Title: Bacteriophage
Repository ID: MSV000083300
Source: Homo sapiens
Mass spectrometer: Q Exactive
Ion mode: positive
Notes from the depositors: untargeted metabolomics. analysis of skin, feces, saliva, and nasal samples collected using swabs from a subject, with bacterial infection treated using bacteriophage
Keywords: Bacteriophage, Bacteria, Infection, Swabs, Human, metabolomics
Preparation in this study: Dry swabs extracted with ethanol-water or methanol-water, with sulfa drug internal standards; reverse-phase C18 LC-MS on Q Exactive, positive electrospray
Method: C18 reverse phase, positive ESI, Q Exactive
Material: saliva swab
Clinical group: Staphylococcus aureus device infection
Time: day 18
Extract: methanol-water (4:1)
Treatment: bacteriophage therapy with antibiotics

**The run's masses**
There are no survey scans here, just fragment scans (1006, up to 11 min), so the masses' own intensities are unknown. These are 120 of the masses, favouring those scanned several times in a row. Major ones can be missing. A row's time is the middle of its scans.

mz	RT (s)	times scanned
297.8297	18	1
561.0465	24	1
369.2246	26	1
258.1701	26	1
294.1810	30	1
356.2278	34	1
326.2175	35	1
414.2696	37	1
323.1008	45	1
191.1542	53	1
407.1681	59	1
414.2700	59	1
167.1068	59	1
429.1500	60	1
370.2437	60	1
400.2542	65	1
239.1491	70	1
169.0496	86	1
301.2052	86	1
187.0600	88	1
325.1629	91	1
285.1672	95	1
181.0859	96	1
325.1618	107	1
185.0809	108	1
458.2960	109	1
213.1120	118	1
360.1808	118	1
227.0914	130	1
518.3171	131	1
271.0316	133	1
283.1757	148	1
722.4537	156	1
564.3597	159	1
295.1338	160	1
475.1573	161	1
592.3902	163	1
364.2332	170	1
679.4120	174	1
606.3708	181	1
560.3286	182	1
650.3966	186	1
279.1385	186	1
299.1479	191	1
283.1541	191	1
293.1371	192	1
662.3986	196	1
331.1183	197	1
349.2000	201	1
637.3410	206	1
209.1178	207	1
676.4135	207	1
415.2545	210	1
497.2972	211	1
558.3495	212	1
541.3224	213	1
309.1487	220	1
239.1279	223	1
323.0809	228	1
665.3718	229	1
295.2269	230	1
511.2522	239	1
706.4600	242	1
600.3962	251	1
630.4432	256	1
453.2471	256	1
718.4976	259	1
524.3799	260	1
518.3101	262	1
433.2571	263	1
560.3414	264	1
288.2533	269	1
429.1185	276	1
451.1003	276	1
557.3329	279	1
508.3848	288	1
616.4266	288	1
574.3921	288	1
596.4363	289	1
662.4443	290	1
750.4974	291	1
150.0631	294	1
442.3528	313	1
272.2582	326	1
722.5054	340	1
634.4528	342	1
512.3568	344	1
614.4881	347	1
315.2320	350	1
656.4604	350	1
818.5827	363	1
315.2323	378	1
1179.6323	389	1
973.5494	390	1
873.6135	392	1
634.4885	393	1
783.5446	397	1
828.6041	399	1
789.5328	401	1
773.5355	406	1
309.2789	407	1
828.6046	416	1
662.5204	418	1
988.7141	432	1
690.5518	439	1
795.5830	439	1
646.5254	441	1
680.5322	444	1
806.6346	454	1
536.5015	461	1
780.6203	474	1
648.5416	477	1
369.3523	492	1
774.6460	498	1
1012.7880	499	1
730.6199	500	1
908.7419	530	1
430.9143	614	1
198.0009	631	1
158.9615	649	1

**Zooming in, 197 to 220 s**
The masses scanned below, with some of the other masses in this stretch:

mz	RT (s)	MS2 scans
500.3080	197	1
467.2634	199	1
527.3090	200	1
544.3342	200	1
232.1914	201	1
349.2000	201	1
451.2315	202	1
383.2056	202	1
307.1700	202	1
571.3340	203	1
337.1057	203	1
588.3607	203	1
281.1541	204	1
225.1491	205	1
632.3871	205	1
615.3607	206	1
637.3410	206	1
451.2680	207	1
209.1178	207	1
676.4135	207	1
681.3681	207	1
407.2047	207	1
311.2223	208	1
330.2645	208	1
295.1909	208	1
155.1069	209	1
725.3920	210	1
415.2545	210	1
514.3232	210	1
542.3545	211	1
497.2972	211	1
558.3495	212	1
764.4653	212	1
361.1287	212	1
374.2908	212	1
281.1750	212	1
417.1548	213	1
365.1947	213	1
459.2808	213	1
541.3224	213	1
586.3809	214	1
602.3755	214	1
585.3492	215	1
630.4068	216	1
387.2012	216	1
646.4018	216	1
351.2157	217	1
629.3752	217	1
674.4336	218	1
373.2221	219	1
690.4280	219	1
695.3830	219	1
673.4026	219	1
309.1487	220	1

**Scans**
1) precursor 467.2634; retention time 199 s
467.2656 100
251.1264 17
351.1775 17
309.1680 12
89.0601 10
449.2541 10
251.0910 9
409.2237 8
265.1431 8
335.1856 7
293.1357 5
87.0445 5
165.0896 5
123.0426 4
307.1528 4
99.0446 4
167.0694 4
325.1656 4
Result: Losses from the precursor: H2O to 449.2541. Small ions: 99.0446 C5H7O2+, 89.0601 C4H9O2+, 87.0445 C4H7O2+. Often a marker: 89.0601 (polyethylene glycol unit); isomers are possible.

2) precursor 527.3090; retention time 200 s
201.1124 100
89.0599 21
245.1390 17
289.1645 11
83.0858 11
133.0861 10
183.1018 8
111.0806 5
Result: Likely O=C(CCCCCCC(=O)OCCOCCOCCOCCO)OCCOCCOCCOCCO (C24H46O12, [M+H]+). Confidence 0.74.
Candidates for C24H46O12 [M+H]+, with the chance of each:
- O=C(CCCCCCC(=O)OCCOCCOCCOCCO)OCCOCCOCCOCCO (0.74)
- none of these (0.26)
Annotated peaks:
- 289.1645 = C14H25O6+
- 245.1390 = C12H21O5+
- 201.1124 = C10H17O4+
- 183.1018 = C10H15O3+
- 133.0861 = C6H13O3+ (*CCOCCOCCO)
- 111.0806 = C7H11O+
- 89.0599 = C4H9O2+ (*CCOCCO)
- 83.0858 = C6H11+

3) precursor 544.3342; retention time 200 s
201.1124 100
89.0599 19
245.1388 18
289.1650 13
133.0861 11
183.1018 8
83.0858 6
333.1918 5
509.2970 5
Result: Comes out with scan 2, and together they fit one molecule, C24H46O12, as [M+H]+ there and [M+NH4]+ here. [M+NH4]+ of C24H46O12; best candidate, uncertain: O=C(CCCCCCC(=O)OCCOCCOCCOCCO)OCCOCCOCCOCCO. Confidence 0.62. Class: Fatty Acyls.
Candidates for C24H46O12 [M+NH4]+, with the chance of each:
- O=C(CCCCCCC(=O)OCCOCCOCCOCCO)OCCOCCOCCOCCO (0.62)
- none of these (0.38)
Annotated peaks:
- 509.2970 = C24H45O11+ loss of H2O + NH3
- 289.1650 = C14H25O6+
- 245.1388 = C12H21O5+
- 201.1124 = C10H17O4+
- 183.1018 = C10H15O3+
- 133.0861 = C6H13O3+
- 89.0599 = C4H9O2+
- 83.0858 = C6H11+

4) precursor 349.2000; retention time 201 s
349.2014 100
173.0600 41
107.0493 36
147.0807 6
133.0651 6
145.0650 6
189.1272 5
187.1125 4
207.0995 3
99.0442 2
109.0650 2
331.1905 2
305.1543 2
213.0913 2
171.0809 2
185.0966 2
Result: Formula candidates: C20H29O5+ 0.84. Under C20H29O5+: assigned product ions: 331.1905 C20H27O4+, 189.1272 C13H17O+, 187.1125 C13H15O+, 185.0966 C13H13O+, 173.0600 C11H9O2+, 171.0809 C12H11O+, 147.0807 C10H11O+, 145.0650 C10H9O+, 133.0651 C9H9O+, 109.0650 C7H9O+, 107.0493 C7H7O+, 99.0442 C5H7O2+.

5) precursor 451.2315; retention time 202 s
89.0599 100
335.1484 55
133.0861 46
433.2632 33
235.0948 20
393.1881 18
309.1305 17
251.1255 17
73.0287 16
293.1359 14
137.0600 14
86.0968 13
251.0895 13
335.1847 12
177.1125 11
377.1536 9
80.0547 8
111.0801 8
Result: Small ions: 137.0600 C8H9O2+, 133.0861 C6H13O3+, 89.0599 C4H9O2+, 86.0968 C5H12N+, 73.0287 C3H5O2+. Often a marker: 133.0861 (polyethylene glycol unit), 89.0599 (polyethylene glycol unit); isomers are possible.

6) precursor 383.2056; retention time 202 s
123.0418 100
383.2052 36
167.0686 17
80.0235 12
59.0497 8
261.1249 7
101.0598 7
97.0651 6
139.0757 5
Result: Small ions: 139.0757 C8H11O2+, 101.0598 C5H9O2+, 97.0651 C6H9O+, 59.0497 C3H7O+.

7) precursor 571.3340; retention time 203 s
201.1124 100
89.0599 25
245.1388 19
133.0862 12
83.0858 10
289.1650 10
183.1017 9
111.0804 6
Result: Tentative composition C26H51O13+. Confidence 0.84. Class: Organooxygen compounds.
Annotated peaks:
- 289.1650 = C14H25O6+
- 245.1388 = C12H21O5+
- 201.1124 = C10H17O4+
- 183.1017 = C10H15O3+
- 133.0862 = C6H13O3+
- 111.0804 = C7H11O+
- 89.0599 = C4H9O2+
- 83.0858 = C6H11+

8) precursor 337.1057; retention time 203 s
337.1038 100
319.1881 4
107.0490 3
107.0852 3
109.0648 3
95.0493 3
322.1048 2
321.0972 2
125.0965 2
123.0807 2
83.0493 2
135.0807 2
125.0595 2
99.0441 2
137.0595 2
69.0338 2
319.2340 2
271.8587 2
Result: Tentative composition C15H22KO6+. This scan alone may not settle the call. Confidence 0.55.
Annotated peaks:
- 337.1038 = precursor
- 137.0595 = C8H9O2+
- 135.0807 = C9H11O+
- 125.0965 = C8H13O+
- 125.0595 = C7H9O2+
- 123.0807 = C8H11O+
- 109.0648 = C7H9O+
- 107.0852 = C8H11+
- 107.0490 = C7H7O+
- 99.0441 = C5H7O2+
- 95.0493 = C6H7O+
- 83.0493 = C5H7O+
- 69.0338 = C4H5O+

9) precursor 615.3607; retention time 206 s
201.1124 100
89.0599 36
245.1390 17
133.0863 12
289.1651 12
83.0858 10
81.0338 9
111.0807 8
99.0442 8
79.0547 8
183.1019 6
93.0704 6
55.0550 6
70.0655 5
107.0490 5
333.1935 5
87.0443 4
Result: Ion C28H55O14+, likely [M+H]+ of C28H54O14; structure open. Confidence 0.85.
Candidates for C28H54O14 [M+H]+, with the chance of each:
- O=C(CCCCCCC(=O)OCCOCCOCCOCCOCCO)OCCOCCOCCOCCOCCO (in silico) (0.09)
- O=C(O)CCCCCCC(=O)OCCOCCOCCOCCOCCOCCOCCOCCOCCOCCO (in silico) (0.04)
- O=C(CCCCCCC(=O)OCCOCCOCCOCCOCCOCCO)OCCOCCOCCOCCO (in silico) (0.03)
- none of these (0.84)
Annotated peaks:
- 289.1651 = C14H25O6+
- 245.1390 = C12H21O5+
- 201.1124 = C10H17O4+
- 183.1019 = C10H15O3+
- 133.0863 = C6H13O3+
- 111.0807 = C7H11O+
- 107.0490 = C7H7O+
- 99.0442 = C5H7O2+
- 93.0704 = C7H9+
- 89.0599 = C4H9O2+
- 87.0443 = C4H7O2+
- 83.0858 = C6H11+
- 81.0338 = C5H5O+
- 79.0547 = C6H7+
- 55.0550 = C4H7+

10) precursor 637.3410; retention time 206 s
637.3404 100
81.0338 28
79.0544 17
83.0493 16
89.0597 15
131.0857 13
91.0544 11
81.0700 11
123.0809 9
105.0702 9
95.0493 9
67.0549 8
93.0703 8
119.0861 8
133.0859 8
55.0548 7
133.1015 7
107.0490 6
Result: Comes out with scan 9, and the two masses fit one molecule, C28H54O14, as [M+H]+ there and [M+Na]+ here. That would make the ion C28H54NaO14+.
Annotated peaks:
- 637.3404 = precursor
- 133.1015 = C10H13+
- 133.0859 = C6H13O3+
- 131.0857 = C10H11+
- 123.0809 = C8H11O+
- 119.0861 = C9H11+
- 107.0490 = C7H7O+
- 105.0702 = C8H9+
- 95.0493 = C6H7O+
- 93.0703 = C7H9+
- 91.0544 = C7H7+
- 89.0597 = C4H9O2+
- 83.0493 = C5H7O+
- 81.0700 = C6H9+
- 81.0338 = C5H5O+
- 79.0544 = C6H7+
- 67.0549 = C5H7+
- 55.0548 = C4H7+

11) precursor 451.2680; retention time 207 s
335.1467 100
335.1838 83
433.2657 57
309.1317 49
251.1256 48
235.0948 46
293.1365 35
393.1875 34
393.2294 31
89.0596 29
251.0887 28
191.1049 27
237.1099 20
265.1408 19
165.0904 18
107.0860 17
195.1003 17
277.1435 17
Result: Small ions: 107.0860 C8H11+, 89.0596 C4H9O2+. Often a marker: 89.0596 (polyethylene glycol unit); isomers are possible.

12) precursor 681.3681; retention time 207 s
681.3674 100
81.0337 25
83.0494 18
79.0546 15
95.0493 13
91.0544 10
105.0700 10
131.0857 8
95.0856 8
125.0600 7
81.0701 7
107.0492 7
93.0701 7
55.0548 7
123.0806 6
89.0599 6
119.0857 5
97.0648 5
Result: Ion C30H58NaO15+, likely [M+Na]+ of C30H58O15; structure open. This ion alone may not settle the call. Confidence 0.86.
Annotated peaks:
- 681.3674 = precursor
- 131.0857 = C10H11+
- 125.0600 = C7H9O2+
- 123.0806 = C8H11O+
- 119.0857 = C9H11+
- 107.0492 = C7H7O+
- 105.0700 = C8H9+
- 97.0648 = C6H9O+
- 95.0856 = C7H11+
- 95.0493 = C6H7O+
- 93.0701 = C7H9+
- 91.0544 = C7H7+
- 89.0599 = C4H9O2+
- 83.0494 = C5H7O+
- 81.0701 = C6H9+
- 81.0337 = C5H5O+
- 79.0546 = C6H7+
- 55.0548 = C4H7+

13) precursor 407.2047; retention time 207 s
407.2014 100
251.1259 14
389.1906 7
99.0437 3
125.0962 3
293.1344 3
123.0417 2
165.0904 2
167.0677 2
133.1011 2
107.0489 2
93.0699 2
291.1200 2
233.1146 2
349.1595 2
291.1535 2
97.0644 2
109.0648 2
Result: Small ions: 133.1011 C10H13+, 125.0962 C8H13O+, 109.0648 C7H9O+, 107.0489 C7H7O+, 93.0699 C7H9+.

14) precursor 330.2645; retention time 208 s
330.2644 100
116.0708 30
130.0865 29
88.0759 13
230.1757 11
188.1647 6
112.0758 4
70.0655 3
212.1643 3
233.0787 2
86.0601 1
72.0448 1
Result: Tentative composition C18H36NO4+. This scan alone may not settle the call. Confidence 0.77.
Annotated peaks:
- 330.2644 = precursor
- 230.1757 = C12H24NO3+
- 212.1643 = C12H22NO2+
- 188.1647 = C10H22NO2+
- 130.0865 = C6H12NO2+
- 116.0708 = C5H10NO2+
- 112.0758 = C6H10NO+
- 88.0759 = C4H10NO+
- 86.0601 = C4H8NO+
- 72.0448 = C3H6NO+
- 70.0655 = C4H8N+

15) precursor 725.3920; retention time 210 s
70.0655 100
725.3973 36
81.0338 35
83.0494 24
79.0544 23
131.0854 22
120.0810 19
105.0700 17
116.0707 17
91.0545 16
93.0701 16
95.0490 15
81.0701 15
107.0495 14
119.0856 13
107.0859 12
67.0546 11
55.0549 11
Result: Small ions: 131.0854 C10H11+, 120.0810 C8H10N+, 119.0856 C9H11+, 116.0707 C5H10NO2+, 107.0859 C8H11+, 107.0495 C7H7O+, 105.0700 C8H9+, 95.0490 C6H7O+, 93.0701 C7H9+, 91.0545 C7H7+, 83.0494 C5H7O+, 81.0701 C6H9+, 81.0338 C5H5O+, 79.0544 C6H7+, 70.0655 C4H8N+, 67.0546 C5H7+. Often a marker: 120.0810 (phenylalanine immonium), 91.0545 (benzyl or tropylium), 70.0655 (proline immonium); isomers are possible.

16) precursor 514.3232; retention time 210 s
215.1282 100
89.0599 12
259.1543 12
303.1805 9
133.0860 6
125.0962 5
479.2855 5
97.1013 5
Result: Ion C23H48NO11+, likely [M+NH4]+ of C23H44O11; structure open. Confidence 0.88.
Candidates for C23H44O11 [M+NH4]+, with the chance of each:
- O=C(O)CCCCCCCC(=O)OCCOCCOCCOCCOCCOCCOCCO (in silico) (0.15)
- O=C(CCCCCCCC(=O)OCCOCCOCCOCCO)OCCOCCOCCO (in silico) (0.07)
- none of these (0.78)
Annotated peaks:
- 479.2855 = C23H43O10+ loss of H2O + NH3
- 259.1543 = C13H23O5+
- 215.1282 = C11H19O4+
- 133.0860 = C6H13O3+
- 125.0962 = C8H13O+
- 97.1013 = C7H13+
- 89.0599 = C4H9O2+

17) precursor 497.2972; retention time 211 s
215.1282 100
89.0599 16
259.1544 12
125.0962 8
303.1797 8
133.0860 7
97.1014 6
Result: Appears at about the same time as scan 16, and together they fit one molecule, C23H44O11, as [M+NH4]+ there and [M+H]+ here. The ion is then C23H45O11+.
Candidates for C23H44O11 [M+H]+, with the chance of each:
- O=C(CCCCCCCC(=O)OCCOCCOCCOCCO)OCCOCCOCCO (in silico) (0.08)
- O=C(O)CCCCCCCC(=O)OCCOCCOCCOCCOCCOCCOCCO (in silico) (0.05)
- none of these (0.87)
Annotated peaks:
- 303.1797 = C15H27O6+
- 259.1544 = C13H23O5+
- 215.1282 = C11H19O4+
- 133.0860 = C6H13O3+
- 125.0962 = C8H13O+
- 97.1014 = C7H13+
- 89.0599 = C4H9O2+

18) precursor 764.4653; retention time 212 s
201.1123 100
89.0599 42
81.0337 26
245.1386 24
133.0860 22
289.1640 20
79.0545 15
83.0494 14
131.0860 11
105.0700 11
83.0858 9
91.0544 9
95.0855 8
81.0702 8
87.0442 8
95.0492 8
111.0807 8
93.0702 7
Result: Tentative composition C34H70NO17+. Confidence 0.67.
Candidates for C34H66O17 [M+NH4]+, with the chance of each:
- O=C(O)CCCCCCC(=O)OCCOCCOCCOCCOCCOCCOCCOCCOCCOCCOCCOCCOCCO (in silico) (0.17)
- none of these (0.83)
Annotated peaks:
- 289.1640 = C14H25O6+
- 245.1386 = C12H21O5+
- 201.1123 = C10H17O4+
- 133.0860 = C6H13O3+
- 131.0860 = C10H11+
- 111.0807 = C7H11O+
- 105.0700 = C8H9+
- 95.0855 = C7H11+
- 95.0492 = C6H7O+
- 93.0702 = C7H9+
- 91.0544 = C7H7+
- 89.0599 = C4H9O2+
- 87.0442 = C4H7O2+
- 83.0858 = C6H11+
- 83.0494 = C5H7O+
- 81.0702 = C6H9+
- 81.0337 = C5H5O+
- 79.0545 = C6H7+

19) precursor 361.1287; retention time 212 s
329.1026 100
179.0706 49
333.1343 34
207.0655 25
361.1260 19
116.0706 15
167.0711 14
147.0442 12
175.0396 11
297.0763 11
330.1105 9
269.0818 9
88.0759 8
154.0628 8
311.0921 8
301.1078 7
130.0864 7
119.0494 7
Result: Ion C19H21O7+, likely [M+H]+ of C19H20O7; structure open. Confidence 0.73.
Annotated peaks:
- 361.1260 = precursor
- 333.1343 = C18H21O6+ loss of CO
- 329.1026 = C18H17O6+ loss of CH4O
- 311.0921 = C18H15O5+
- 301.1078 = C17H17O5+ loss of C2H4O2
- 297.0763 = C17H13O5+
- 269.0818 = C16H13O4+ loss of C3H8O3
- 207.0655 = C11H11O4+
- 179.0706 = C10H11O3+
- 175.0396 = C10H7O3+
- 167.0711 = C9H11O3+
- 147.0442 = C9H7O2+
- 119.0494 = C8H7O+

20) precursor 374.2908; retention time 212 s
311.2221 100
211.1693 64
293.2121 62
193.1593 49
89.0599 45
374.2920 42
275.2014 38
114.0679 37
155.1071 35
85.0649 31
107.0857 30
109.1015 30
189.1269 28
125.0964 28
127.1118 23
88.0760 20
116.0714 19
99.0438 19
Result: Formula candidates: C20H40NO5+ 0.59. Under C20H40NO5+: fragment formulas: 311.2221 C18H31O4+, 293.2121 C18H29O3+, 275.2014 C18H27O2+, 211.1693 C13H23O2+, 193.1593 C13H21O+, 189.1269 C13H17O+, 155.1071 C9H15O2+, 127.1118 C8H15O+, 125.0964 C8H13O+, 116.0714 C5H10NO2+, 109.1015 C8H13+, 107.0857 C8H11+, 99.0438 C5H7O2+, 88.0760 C4H10NO+, 85.0649 C5H9O+.

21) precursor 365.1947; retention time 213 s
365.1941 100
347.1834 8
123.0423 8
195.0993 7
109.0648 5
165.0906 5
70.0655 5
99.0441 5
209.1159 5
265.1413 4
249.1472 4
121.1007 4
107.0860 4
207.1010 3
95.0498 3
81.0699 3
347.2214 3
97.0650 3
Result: Losses from the precursor: H2O to 347.1834. Small ions: 109.0648 C7H9O+, 107.0860 C8H11+, 99.0441 C5H7O2+, 97.0650 C6H9O+, 95.0498 C6H7O+, 81.0699 C6H9+, 70.0655 C4H8N+. Often a marker: 70.0655 (proline immonium); isomers are possible.

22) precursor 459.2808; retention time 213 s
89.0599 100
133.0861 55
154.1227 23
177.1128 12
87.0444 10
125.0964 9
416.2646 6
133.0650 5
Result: Likely decaethylene glycol, OCCOCCOCCOCCOCCOCCOCCOCCOCCOCCO (C20H42O11, [M+H]+). Confidence 0.88. Class: Organooxygen compounds.
Candidates for C20H42O11 [M+H]+, with the chance of each:
- decaethylene glycol, OCCOCCOCCOCCOCCOCCOCCOCCOCCOCCO (0.88)
- none of these (0.12)
Annotated peaks:
- 177.1128 = C8H17O4+ (*CCOCCOCCOCCO)
- 133.0861 = C6H13O3+ (*CCOCCOCCO)
- 133.0650 = C9H9O+
- 125.0964 = C8H13O+
- 89.0599 = C4H9O2+ (*CCOCCO)
- 87.0444 = C4H7O2+

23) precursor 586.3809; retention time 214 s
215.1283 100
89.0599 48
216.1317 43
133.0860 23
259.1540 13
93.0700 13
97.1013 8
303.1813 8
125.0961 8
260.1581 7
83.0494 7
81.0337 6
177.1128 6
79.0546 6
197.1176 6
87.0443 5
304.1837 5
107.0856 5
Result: Ion C27H56NO12+, likely [M+NH4]+ of C27H52O12; structure open. Confidence 0.78.
Annotated peaks:
- 303.1813 = C15H27O6+
- 259.1540 = C13H23O5+
- 215.1283 = C11H19O4+
- 197.1176 = C11H17O3+
- 177.1128 = C8H17O4+
- 133.0860 = C6H13O3+
- 125.0961 = C8H13O+
- 107.0856 = C8H11+
- 97.1013 = C7H13+
- 93.0700 = C7H9+
- 89.0599 = C4H9O2+
- 87.0443 = C4H7O2+
- 83.0494 = C5H7O+
- 81.0337 = C5H5O+
- 79.0546 = C6H7+

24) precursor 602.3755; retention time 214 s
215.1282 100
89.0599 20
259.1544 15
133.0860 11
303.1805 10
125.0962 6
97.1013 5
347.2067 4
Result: Ion C27H56NO13+, likely [M+NH4]+ of C27H52O13; structure open. Confidence 0.98.
Candidates for C27H52O13 [M+NH4]+, with the chance of each:
- O=C(O)CCCCCCCC(=O)OCCOCCOCCOCCOCCOCCOCCOCCOCCO (in silico) (0.15)
- O=C(CCCCCCCC(=O)OCCOCCOCCOCCOCCO)OCCOCCOCCOCCO (in silico) (0.07)
- none of these (0.78)
Annotated peaks:
- 303.1805 = C15H27O6+
- 259.1544 = C13H23O5+
- 215.1282 = C11H19O4+
- 133.0860 = C6H13O3+
- 125.0962 = C8H13O+
- 97.1013 = C7H13+
- 89.0599 = C4H9O2+

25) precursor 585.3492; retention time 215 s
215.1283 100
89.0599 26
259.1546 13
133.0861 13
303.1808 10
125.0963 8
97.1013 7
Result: Appears at about the same time as scan 24, and together they fit one molecule, C27H52O13, as [M+NH4]+ there and [M+H]+ here. So this ion is probably C27H53O13+.
Annotated peaks:
- 303.1808 = C15H27O6+
- 259.1546 = C13H23O5+
- 215.1283 = C11H19O4+
- 133.0861 = C6H13O3+
- 125.0963 = C8H13O+
- 97.1013 = C7H13+
- 89.0599 = C4H9O2+

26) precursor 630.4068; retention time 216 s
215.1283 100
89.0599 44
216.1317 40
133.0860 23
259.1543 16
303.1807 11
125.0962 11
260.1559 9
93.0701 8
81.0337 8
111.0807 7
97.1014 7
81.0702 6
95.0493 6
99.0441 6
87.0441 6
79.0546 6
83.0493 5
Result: Tentative composition C29H60NO13+. Confidence 0.56.
Annotated peaks:
- 303.1807 = C15H27O6+
- 259.1543 = C13H23O5+
- 215.1283 = C11H19O4+
- 133.0860 = C6H13O3+
- 125.0962 = C8H13O+
- 111.0807 = C7H11O+
- 99.0441 = C5H7O2+
- 97.1014 = C7H13+
- 95.0493 = C6H7O+
- 93.0701 = C7H9+
- 89.0599 = C4H9O2+
- 87.0441 = C4H7O2+
- 83.0493 = C5H7O+
- 81.0702 = C6H9+
- 81.0337 = C5H5O+
- 79.0546 = C6H7+

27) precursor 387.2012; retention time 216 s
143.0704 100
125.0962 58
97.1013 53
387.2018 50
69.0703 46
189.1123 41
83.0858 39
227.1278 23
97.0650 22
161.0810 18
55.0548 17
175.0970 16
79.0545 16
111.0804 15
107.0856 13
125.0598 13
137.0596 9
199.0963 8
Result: The ion is C19H31O8+. Confidence 0.96.
Annotated peaks:
- 387.2018 = precursor
- 227.1278 = C12H19O4+
- 199.0963 = C10H15O4+
- 189.1123 = C9H17O4+
- 175.0970 = C8H15O4+
- 161.0810 = C7H13O4+
- 143.0704 = C7H11O3+
- 137.0596 = C8H9O2+
- 125.0962 = C8H13O+
- 125.0598 = C7H9O2+
- 111.0804 = C7H11O+
- 107.0856 = C8H11+
- 97.1013 = C7H13+
- 97.0650 = C6H9O+
- 83.0858 = C6H11+
- 79.0545 = C6H7+
- 69.0703 = C5H9+
- 55.0548 = C4H7+

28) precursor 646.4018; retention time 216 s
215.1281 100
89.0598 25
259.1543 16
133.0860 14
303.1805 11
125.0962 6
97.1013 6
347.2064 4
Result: Ion C29H60NO14+, likely [M+NH4]+ of C29H56O14; structure open. Confidence 0.99.
Candidates for C29H56O14 [M+NH4]+, with the chance of each:
- O=C(O)CCCCCCCC(=O)OCCOCCOCCOCCOCCOCCOCCOCCOCCOCCO (in silico) (0.16)
- none of these (0.84)
Annotated peaks:
- 347.2064 = C17H31O7+
- 303.1805 = C15H27O6+
- 259.1543 = C13H23O5+
- 215.1281 = C11H19O4+
- 133.0860 = C6H13O3+
- 125.0962 = C8H13O+
- 97.1013 = C7H13+
- 89.0598 = C4H9O2+

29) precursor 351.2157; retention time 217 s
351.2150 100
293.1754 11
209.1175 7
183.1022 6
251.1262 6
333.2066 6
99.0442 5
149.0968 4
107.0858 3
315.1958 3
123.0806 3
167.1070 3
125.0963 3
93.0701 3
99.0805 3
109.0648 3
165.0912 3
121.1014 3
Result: The ion is C20H31O5+. Confidence 1.00.
Annotated peaks:
- 351.2150 = precursor
- 333.2066 = C20H29O4+ loss of H2O
- 315.1958 = C20H27O3+ loss of 2 H2O
- 293.1754 = C17H25O4+ loss of C3H6O
- 209.1175 = C12H17O3+
- 183.1022 = C10H15O3+
- 167.1070 = C10H15O2+
- 165.0912 = C10H13O2+
- 149.0968 = C10H13O+
- 125.0963 = C8H13O+
- 123.0806 = C8H11O+
- 121.1014 = C9H13+
- 109.0648 = C7H9O+
- 107.0858 = C8H11+
- 99.0805 = C6H11O+
- 99.0442 = C5H7O2+
- 93.0701 = C7H9+

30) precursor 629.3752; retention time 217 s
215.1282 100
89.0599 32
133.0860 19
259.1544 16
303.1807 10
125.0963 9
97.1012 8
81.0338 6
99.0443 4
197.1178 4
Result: Elutes with scan 28, and together they fit one molecule, C29H56O14, as [M+NH4]+ there and [M+H]+ here. That would make the ion C29H57O14+.
Annotated peaks:
- 303.1807 = C15H27O6+
- 259.1544 = C13H23O5+
- 215.1282 = C11H19O4+
- 197.1178 = C11H17O3+
- 133.0860 = C6H13O3+
- 125.0963 = C8H13O+
- 99.0443 = C5H7O2+
- 97.1012 = C7H13+
- 89.0599 = C4H9O2+
- 81.0338 = C5H5O+

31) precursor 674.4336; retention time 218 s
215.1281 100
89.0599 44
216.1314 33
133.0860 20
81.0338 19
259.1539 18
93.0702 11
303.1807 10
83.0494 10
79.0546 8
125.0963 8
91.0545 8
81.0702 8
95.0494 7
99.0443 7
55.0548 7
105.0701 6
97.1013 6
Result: Small ions: 133.0860 C6H13O3+, 125.0963 C8H13O+, 105.0701 C8H9+, 99.0443 C5H7O2+, 97.1013 C7H13+, 95.0494 C6H7O+, 93.0702 C7H9+, 91.0545 C7H7+, 89.0599 C4H9O2+, 83.0494 C5H7O+, 81.0702 C6H9+, 81.0338 C5H5O+, 79.0546 C6H7+, 55.0548 C4H7+. Often a marker: 133.0860 (polyethylene glycol unit), 89.0599 (polyethylene glycol unit); isomers are possible.

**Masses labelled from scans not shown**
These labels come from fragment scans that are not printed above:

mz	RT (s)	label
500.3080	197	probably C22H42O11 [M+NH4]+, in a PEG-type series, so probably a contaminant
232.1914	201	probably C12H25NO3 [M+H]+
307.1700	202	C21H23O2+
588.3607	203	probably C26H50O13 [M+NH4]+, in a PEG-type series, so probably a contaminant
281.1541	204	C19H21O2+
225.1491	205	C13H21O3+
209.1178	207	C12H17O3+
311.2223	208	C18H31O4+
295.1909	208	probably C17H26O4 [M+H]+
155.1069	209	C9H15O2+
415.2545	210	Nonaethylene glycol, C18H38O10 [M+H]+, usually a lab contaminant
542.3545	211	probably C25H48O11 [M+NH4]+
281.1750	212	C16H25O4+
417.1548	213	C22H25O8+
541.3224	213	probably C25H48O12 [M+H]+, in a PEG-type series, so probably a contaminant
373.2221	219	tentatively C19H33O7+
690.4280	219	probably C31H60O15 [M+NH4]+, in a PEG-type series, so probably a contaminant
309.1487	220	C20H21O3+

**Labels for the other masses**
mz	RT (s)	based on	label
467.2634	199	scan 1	no label
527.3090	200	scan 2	likely O=C(CCCCCCC(=O)OCCOCCOCCOCCO)OCCOCCOCCOCCO, C24H46O12 [M+H]+, usually a lab contaminant
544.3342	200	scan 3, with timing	probably [M+NH4]+ of the molecule that gives 527.3090 (likely O=C(CCCCCCC(=O)OCCOCCOCCOCCO)OCCOCCOCCOCCO), usually a lab contaminant
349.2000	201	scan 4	no label
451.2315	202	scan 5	no label
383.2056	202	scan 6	no label
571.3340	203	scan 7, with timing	probably [M+H]+ of the molecule that gives 588.3607 (C26H50O13), in a PEG-type series, so probably a contaminant
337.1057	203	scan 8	tentatively C15H22KO6+
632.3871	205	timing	probably [M+NH4]+ of the molecule that gives 615.3607 (C28H54O14)
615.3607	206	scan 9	probably C28H54O14 [M+H]+
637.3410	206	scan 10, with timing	probably [M+Na]+ of the molecule that gives 615.3607 (C28H54O14)
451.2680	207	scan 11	no label
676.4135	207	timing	probably [M+NH4]+ of the molecule that gives 681.3681 (C30H58O15)
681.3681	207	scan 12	probably C30H58O15 [M+Na]+
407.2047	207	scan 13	no label
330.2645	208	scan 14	tentatively C18H36NO4+
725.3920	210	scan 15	no label
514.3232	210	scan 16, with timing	probably [M+NH4]+ of the molecule that gives 497.2972 (C23H44O11), in a PEG-type series, so probably a contaminant
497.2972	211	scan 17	probably C23H44O11 [M+H]+, in a PEG-type series, so probably a contaminant
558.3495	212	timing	probably [M+NH4]+ of the molecule that gives 541.3224 (C25H48O12), in a PEG-type series, so probably a contaminant
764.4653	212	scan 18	tentatively C34H70NO17+
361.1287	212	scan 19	probably C19H20O7 [M+H]+
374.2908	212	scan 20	no label
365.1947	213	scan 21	no label
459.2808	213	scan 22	likely decaethylene glycol, C20H42O11 [M+H]+, usually a lab contaminant
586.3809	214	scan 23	probably C27H52O12 [M+NH4]+
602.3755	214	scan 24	probably C27H52O13 [M+NH4]+, in a PEG-type series, so probably a contaminant
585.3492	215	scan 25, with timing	probably [M+H]+ of the molecule that gives 602.3755 (C27H52O13), in a PEG-type series, so probably a contaminant
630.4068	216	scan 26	tentatively C29H60NO13+
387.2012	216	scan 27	C19H31O8+
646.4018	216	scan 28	probably C29H56O14 [M+NH4]+, in a PEG-type series, so probably a contaminant
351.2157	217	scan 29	C20H31O5+
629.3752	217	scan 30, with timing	probably [M+H]+ of the molecule that gives 646.4018 (C29H56O14), in a PEG-type series, so probably a contaminant
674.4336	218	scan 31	no label
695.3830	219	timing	probably [M+Na]+ of the molecule that gives 690.4280 (C31H60O15), in a PEG-type series, so probably a contaminant
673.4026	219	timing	probably [M+H]+ of the molecule that gives 690.4280 (C31H60O15), in a PEG-type series, so probably a contaminant

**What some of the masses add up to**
- At 200 s, 2 masses probably come from one molecule, likely O=C(CCCCCCC(=O)OCCOCCOCCOCCO)OCCOCCOCCOCCO (C24H46O12), usually a lab contaminant: 527.3090 [M+H]+ and 544.3342 [M+NH4]+.
- At 203 s, 2 masses probably come from one molecule, C26H50O13, in a PEG-type series, so probably a contaminant: 588.3607 [M+NH4]+ and 571.3340 [M+H]+.
- At 206 s, 3 masses probably come from one molecule, C28H54O14: 615.3607 [M+H]+, 637.3410 [M+Na]+ and 632.3871 [M+NH4]+.
- At 207 s, 2 masses probably come from one molecule, C30H58O15: 681.3681 [M+Na]+ and 676.4135 [M+NH4]+.
- At 211 s, 2 masses probably come from one molecule, C23H44O11, in a PEG-type series, so probably a contaminant: 497.2972 [M+H]+ and 514.3232 [M+NH4]+.
- At 213 s, 2 masses probably come from one molecule, C25H48O12, in a PEG-type series, so probably a contaminant: 541.3224 [M+H]+ and 558.3495 [M+NH4]+.
- At 214 s, 2 masses probably come from one molecule, C27H52O13, in a PEG-type series, so probably a contaminant: 602.3755 [M+NH4]+ and 585.3492 [M+H]+.
- At 216 s, 2 masses probably come from one molecule, C29H56O14, in a PEG-type series, so probably a contaminant: 646.4018 [M+NH4]+ and 629.3752 [M+H]+.
- At 219 s, 3 masses probably come from one molecule, C31H60O15, in a PEG-type series, so probably a contaminant: 690.4280 [M+NH4]+, 673.4026 [M+H]+ and 695.3830 [M+Na]+.